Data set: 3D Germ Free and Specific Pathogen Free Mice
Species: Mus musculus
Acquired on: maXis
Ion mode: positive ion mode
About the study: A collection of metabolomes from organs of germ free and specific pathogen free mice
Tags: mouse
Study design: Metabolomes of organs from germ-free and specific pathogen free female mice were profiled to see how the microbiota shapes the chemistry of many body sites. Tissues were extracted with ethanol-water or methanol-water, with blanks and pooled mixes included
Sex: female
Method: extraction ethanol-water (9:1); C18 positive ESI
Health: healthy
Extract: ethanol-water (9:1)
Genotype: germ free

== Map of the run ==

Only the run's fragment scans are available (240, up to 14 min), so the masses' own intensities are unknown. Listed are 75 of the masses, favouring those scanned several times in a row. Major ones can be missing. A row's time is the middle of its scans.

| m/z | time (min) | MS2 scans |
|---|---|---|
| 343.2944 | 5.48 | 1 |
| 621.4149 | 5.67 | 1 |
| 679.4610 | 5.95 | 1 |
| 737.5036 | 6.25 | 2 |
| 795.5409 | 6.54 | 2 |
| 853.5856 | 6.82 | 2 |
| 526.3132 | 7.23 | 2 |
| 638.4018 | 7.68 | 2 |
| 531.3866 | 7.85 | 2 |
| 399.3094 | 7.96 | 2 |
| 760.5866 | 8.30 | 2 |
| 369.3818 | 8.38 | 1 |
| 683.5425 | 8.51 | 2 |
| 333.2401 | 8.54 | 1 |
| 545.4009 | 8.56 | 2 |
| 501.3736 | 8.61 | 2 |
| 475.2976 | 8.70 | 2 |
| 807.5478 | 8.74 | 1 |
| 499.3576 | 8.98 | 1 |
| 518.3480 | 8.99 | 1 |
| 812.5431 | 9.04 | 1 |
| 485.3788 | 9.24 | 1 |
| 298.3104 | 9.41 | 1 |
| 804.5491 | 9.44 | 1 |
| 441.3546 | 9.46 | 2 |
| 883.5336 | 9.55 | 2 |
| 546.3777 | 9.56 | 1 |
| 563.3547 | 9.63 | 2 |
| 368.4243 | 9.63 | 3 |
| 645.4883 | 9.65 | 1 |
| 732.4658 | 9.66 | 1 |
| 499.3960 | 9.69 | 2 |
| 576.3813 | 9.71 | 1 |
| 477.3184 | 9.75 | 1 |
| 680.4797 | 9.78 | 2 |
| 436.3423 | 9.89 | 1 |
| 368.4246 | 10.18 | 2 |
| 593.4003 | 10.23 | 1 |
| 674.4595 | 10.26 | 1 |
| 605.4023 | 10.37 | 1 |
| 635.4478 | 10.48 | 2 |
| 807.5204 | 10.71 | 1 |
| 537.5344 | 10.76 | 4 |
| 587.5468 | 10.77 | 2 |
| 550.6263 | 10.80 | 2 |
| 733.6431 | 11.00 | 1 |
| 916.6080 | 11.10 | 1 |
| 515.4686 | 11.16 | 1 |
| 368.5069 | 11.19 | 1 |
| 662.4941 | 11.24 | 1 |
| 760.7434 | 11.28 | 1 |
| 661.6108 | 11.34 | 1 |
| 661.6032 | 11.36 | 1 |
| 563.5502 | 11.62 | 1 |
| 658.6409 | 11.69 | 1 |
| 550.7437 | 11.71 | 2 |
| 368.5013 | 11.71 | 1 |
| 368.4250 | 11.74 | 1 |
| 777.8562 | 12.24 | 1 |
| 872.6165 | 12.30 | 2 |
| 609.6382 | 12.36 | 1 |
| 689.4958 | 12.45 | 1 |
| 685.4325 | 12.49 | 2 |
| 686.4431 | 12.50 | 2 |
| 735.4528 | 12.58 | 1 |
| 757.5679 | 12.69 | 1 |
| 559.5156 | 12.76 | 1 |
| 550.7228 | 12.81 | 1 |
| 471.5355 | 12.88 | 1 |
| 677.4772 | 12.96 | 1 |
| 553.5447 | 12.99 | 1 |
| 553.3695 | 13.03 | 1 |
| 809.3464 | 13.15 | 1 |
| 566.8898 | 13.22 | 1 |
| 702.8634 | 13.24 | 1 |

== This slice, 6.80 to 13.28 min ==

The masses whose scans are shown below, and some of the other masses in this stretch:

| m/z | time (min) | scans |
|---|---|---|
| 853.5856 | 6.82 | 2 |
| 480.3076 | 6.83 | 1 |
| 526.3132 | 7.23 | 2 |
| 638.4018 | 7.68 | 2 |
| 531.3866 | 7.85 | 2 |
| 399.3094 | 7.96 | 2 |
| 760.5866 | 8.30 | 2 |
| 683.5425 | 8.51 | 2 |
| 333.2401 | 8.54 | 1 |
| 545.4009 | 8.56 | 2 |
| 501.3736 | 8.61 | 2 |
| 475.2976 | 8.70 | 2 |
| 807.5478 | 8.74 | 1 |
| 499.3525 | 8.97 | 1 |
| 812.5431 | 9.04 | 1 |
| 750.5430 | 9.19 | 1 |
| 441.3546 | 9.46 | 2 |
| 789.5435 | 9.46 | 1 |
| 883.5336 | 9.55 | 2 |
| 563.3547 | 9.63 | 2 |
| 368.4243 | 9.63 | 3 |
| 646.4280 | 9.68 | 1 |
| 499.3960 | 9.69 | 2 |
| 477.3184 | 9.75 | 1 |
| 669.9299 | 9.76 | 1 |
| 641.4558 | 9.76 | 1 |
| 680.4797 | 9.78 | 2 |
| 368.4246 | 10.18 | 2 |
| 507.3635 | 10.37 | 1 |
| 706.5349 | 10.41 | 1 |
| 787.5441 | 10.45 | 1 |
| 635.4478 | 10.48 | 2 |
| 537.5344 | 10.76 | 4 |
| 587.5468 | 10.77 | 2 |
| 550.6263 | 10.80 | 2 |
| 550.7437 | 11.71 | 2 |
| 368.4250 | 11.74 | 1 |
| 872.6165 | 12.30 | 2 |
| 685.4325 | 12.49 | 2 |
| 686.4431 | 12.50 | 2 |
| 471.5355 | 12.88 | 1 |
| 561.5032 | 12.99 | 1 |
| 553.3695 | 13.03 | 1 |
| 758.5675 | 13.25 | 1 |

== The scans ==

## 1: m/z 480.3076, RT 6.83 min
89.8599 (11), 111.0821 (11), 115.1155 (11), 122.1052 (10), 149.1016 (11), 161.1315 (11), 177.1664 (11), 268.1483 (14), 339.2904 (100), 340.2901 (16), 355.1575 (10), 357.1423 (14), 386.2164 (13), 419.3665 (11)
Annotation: lysophosphatidylethanolamine; LPE 18:1; C23H46NO7P; [M+H]+. The chain is known only by its carbons and double bonds.
Peak formulas, by exact mass:
- m/z 161.1315 C12H17+
- m/z 339.2904 C21H39O3+

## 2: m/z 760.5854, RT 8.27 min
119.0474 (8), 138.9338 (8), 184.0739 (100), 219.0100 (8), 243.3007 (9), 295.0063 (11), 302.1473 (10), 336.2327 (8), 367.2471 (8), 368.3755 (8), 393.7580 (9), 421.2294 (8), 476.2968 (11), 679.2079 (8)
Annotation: Level 3: PC 34:1 | C42H82NO8P | [M+H]+.
Peak formulas, by exact mass:
- m/z 184.0739 C5H15NO4P+
- m/z 336.2327 C23H30NO+
- m/z 367.2471 C21H35O5+

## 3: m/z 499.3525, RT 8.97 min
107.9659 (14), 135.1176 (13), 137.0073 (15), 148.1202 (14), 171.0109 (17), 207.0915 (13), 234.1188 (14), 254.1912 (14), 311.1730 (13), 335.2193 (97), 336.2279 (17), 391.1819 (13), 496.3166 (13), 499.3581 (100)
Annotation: By mass alone: 135.1176 C10H15+.

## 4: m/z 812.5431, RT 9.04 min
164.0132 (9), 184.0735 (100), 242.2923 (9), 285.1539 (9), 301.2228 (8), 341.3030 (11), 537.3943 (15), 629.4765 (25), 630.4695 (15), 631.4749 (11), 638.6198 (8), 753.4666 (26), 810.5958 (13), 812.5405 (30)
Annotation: Composition C44H79NO10P+; not identified further. Confidence 0.93. Class: Glycerophospholipids.
Peak formulas, by exact mass:
- m/z 184.0735 C5H15NO4P+
- m/z 341.3030 C21H41O3+
- m/z 753.4666 C41H70O10P+ (loss of C3H9N)
- m/z 812.5405 C44H79NO10P+ precursor

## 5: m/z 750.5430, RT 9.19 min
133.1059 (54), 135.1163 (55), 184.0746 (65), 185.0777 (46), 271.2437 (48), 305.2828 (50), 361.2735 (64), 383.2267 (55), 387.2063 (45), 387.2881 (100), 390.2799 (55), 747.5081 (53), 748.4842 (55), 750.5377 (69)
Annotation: Ion formula probably C43H77NO7P+. Confidence 0.75. Class: Glycerophospholipids.
Peak formulas, by exact mass:
- m/z 135.1163 C10H15+
- m/z 271.2437 C20H31+
- m/z 305.2828 C21H37O+
- m/z 361.2735 C23H37O3+
- m/z 383.2267 C27H29NO+•
- m/z 387.2063 C23H32O3P+
- m/z 387.2881 C25H39O3+
- m/z 390.2799 C27H36NO+
- m/z 750.5377 C43H77NO7P+ precursor

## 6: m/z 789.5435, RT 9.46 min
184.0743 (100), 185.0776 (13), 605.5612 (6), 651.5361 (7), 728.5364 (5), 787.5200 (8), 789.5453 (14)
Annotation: Tentatively the lipid PS 36:2 (C42H78NO10P, [M+H]+). The selected precursor is its M+1 isotope peak. Confidence 0.51.

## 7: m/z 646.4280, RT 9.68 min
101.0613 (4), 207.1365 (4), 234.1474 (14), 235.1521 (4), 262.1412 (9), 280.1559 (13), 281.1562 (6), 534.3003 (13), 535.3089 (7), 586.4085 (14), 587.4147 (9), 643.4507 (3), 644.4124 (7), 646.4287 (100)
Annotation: Ion formula probably C35H61NNaO8+. Confidence 0.58.
Peak formulas, by exact mass:
- m/z 207.1365 C11H20NaO2+
- m/z 262.1412 C13H21NNaO3+
- m/z 280.1559 C15H22NO4+
- m/z 535.3089 C27H46NNaO8+•
- m/z 586.4085 C33H57NNaO6+ (loss of C2H4O2)
- m/z 646.4287 C35H61NNaO8+ precursor

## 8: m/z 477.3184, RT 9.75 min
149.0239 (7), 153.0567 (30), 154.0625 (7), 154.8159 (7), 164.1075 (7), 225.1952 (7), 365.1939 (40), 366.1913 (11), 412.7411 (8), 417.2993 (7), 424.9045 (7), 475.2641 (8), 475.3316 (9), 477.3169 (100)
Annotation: Mass differences fit C2H4O2 to 417.2993. By mass alone: 164.1075 C10H14NO+.

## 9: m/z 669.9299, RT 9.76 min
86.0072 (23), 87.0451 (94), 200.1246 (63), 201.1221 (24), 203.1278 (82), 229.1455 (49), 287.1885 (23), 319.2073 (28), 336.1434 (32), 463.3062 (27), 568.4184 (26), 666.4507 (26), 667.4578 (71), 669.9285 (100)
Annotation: Not annotated.

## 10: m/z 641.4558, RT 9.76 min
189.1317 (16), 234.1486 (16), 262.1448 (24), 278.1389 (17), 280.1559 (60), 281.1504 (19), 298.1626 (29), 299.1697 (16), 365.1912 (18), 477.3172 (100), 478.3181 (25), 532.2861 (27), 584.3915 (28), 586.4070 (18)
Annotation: No annotation.

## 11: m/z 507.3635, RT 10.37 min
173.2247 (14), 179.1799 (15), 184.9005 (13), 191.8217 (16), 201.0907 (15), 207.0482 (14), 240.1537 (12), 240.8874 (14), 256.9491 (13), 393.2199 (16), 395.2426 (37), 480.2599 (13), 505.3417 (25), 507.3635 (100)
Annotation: No annotation.

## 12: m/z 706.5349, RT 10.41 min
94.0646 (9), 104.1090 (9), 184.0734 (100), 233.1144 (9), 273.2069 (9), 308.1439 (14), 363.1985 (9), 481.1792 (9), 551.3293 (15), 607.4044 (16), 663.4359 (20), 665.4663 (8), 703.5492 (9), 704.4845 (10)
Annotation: Lipid: PC 30:0 (C38H76NO8P, [M+H]+). Sum composition; the individual chains are not resolved.
Peak formulas, by exact mass:
- m/z 94.0646 C6H8N+
- m/z 184.0734 C5H15NO4P+
- m/z 273.2069 C15H29O4+

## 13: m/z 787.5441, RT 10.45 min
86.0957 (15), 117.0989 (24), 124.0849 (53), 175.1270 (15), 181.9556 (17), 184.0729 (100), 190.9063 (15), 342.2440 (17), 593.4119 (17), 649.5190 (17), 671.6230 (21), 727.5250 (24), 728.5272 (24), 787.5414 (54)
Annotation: Mass differences fit C2H4O2 to 727.5250. By mass alone: 86.0957 C5H12N+.

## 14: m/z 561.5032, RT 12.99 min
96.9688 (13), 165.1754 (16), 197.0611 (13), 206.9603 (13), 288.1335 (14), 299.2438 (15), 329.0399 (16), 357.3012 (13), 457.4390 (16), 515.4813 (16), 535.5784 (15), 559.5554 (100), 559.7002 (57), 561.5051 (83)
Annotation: Unassigned.

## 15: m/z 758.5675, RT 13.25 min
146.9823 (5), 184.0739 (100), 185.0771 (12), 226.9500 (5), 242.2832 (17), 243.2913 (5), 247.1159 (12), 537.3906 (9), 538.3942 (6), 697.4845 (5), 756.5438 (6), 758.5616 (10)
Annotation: [M+H]+ of PC 34:2, C42H80NO8P. Confidence 1.00.
Peak formulas, by exact mass:
- m/z 184.0739 C5H15NO4P+
- m/z 242.2832 C16H36N+
- m/z 537.3906 C28H58O7P+
- m/z 758.5616 C42H81NO8P+ precursor

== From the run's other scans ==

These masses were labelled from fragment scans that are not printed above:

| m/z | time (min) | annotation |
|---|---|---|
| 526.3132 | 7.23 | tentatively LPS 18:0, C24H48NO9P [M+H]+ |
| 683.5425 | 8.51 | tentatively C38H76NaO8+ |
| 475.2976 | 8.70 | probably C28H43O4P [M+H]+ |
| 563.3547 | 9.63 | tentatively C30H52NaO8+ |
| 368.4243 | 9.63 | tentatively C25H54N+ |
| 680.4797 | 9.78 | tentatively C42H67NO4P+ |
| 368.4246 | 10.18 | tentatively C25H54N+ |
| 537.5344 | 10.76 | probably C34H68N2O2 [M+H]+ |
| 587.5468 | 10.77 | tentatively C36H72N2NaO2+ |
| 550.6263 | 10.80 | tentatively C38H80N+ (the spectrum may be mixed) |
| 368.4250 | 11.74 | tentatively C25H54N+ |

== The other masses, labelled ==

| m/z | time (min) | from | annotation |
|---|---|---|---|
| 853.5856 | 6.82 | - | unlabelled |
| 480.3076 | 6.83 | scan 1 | LPE 18:1, C23H46NO7P [M+H]+ |
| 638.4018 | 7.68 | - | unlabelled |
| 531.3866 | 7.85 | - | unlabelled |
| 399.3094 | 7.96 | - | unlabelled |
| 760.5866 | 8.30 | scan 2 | PC 34:1, C42H82NO8P [M+H]+ |
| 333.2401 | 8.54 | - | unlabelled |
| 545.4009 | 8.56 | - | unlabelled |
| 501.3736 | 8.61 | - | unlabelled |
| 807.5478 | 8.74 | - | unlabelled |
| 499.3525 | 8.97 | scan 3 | unlabelled |
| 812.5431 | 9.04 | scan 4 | C44H79NO10P+ |
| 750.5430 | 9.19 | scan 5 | tentatively C43H77NO7P+ |
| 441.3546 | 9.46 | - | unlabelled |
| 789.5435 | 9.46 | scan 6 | perhaps an isotope peak of C42H79NO10P+ |
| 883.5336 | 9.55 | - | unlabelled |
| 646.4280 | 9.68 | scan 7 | tentatively C35H61NNaO8+ |
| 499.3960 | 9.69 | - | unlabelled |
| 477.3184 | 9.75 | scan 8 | unlabelled |
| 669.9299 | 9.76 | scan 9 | unlabelled |
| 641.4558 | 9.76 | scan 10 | unlabelled |
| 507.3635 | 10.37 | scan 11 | unlabelled |
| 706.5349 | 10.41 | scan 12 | PC 30:0, C38H76NO8P [M+H]+ |
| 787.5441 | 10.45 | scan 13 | unlabelled |
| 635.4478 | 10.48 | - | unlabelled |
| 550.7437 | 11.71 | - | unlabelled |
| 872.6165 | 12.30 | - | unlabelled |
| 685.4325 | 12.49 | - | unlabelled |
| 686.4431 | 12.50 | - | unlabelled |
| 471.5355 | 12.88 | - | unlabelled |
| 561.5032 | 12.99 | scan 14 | unlabelled |
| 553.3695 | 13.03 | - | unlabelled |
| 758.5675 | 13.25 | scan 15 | PC 34:2, C42H80NO8P [M+H]+ |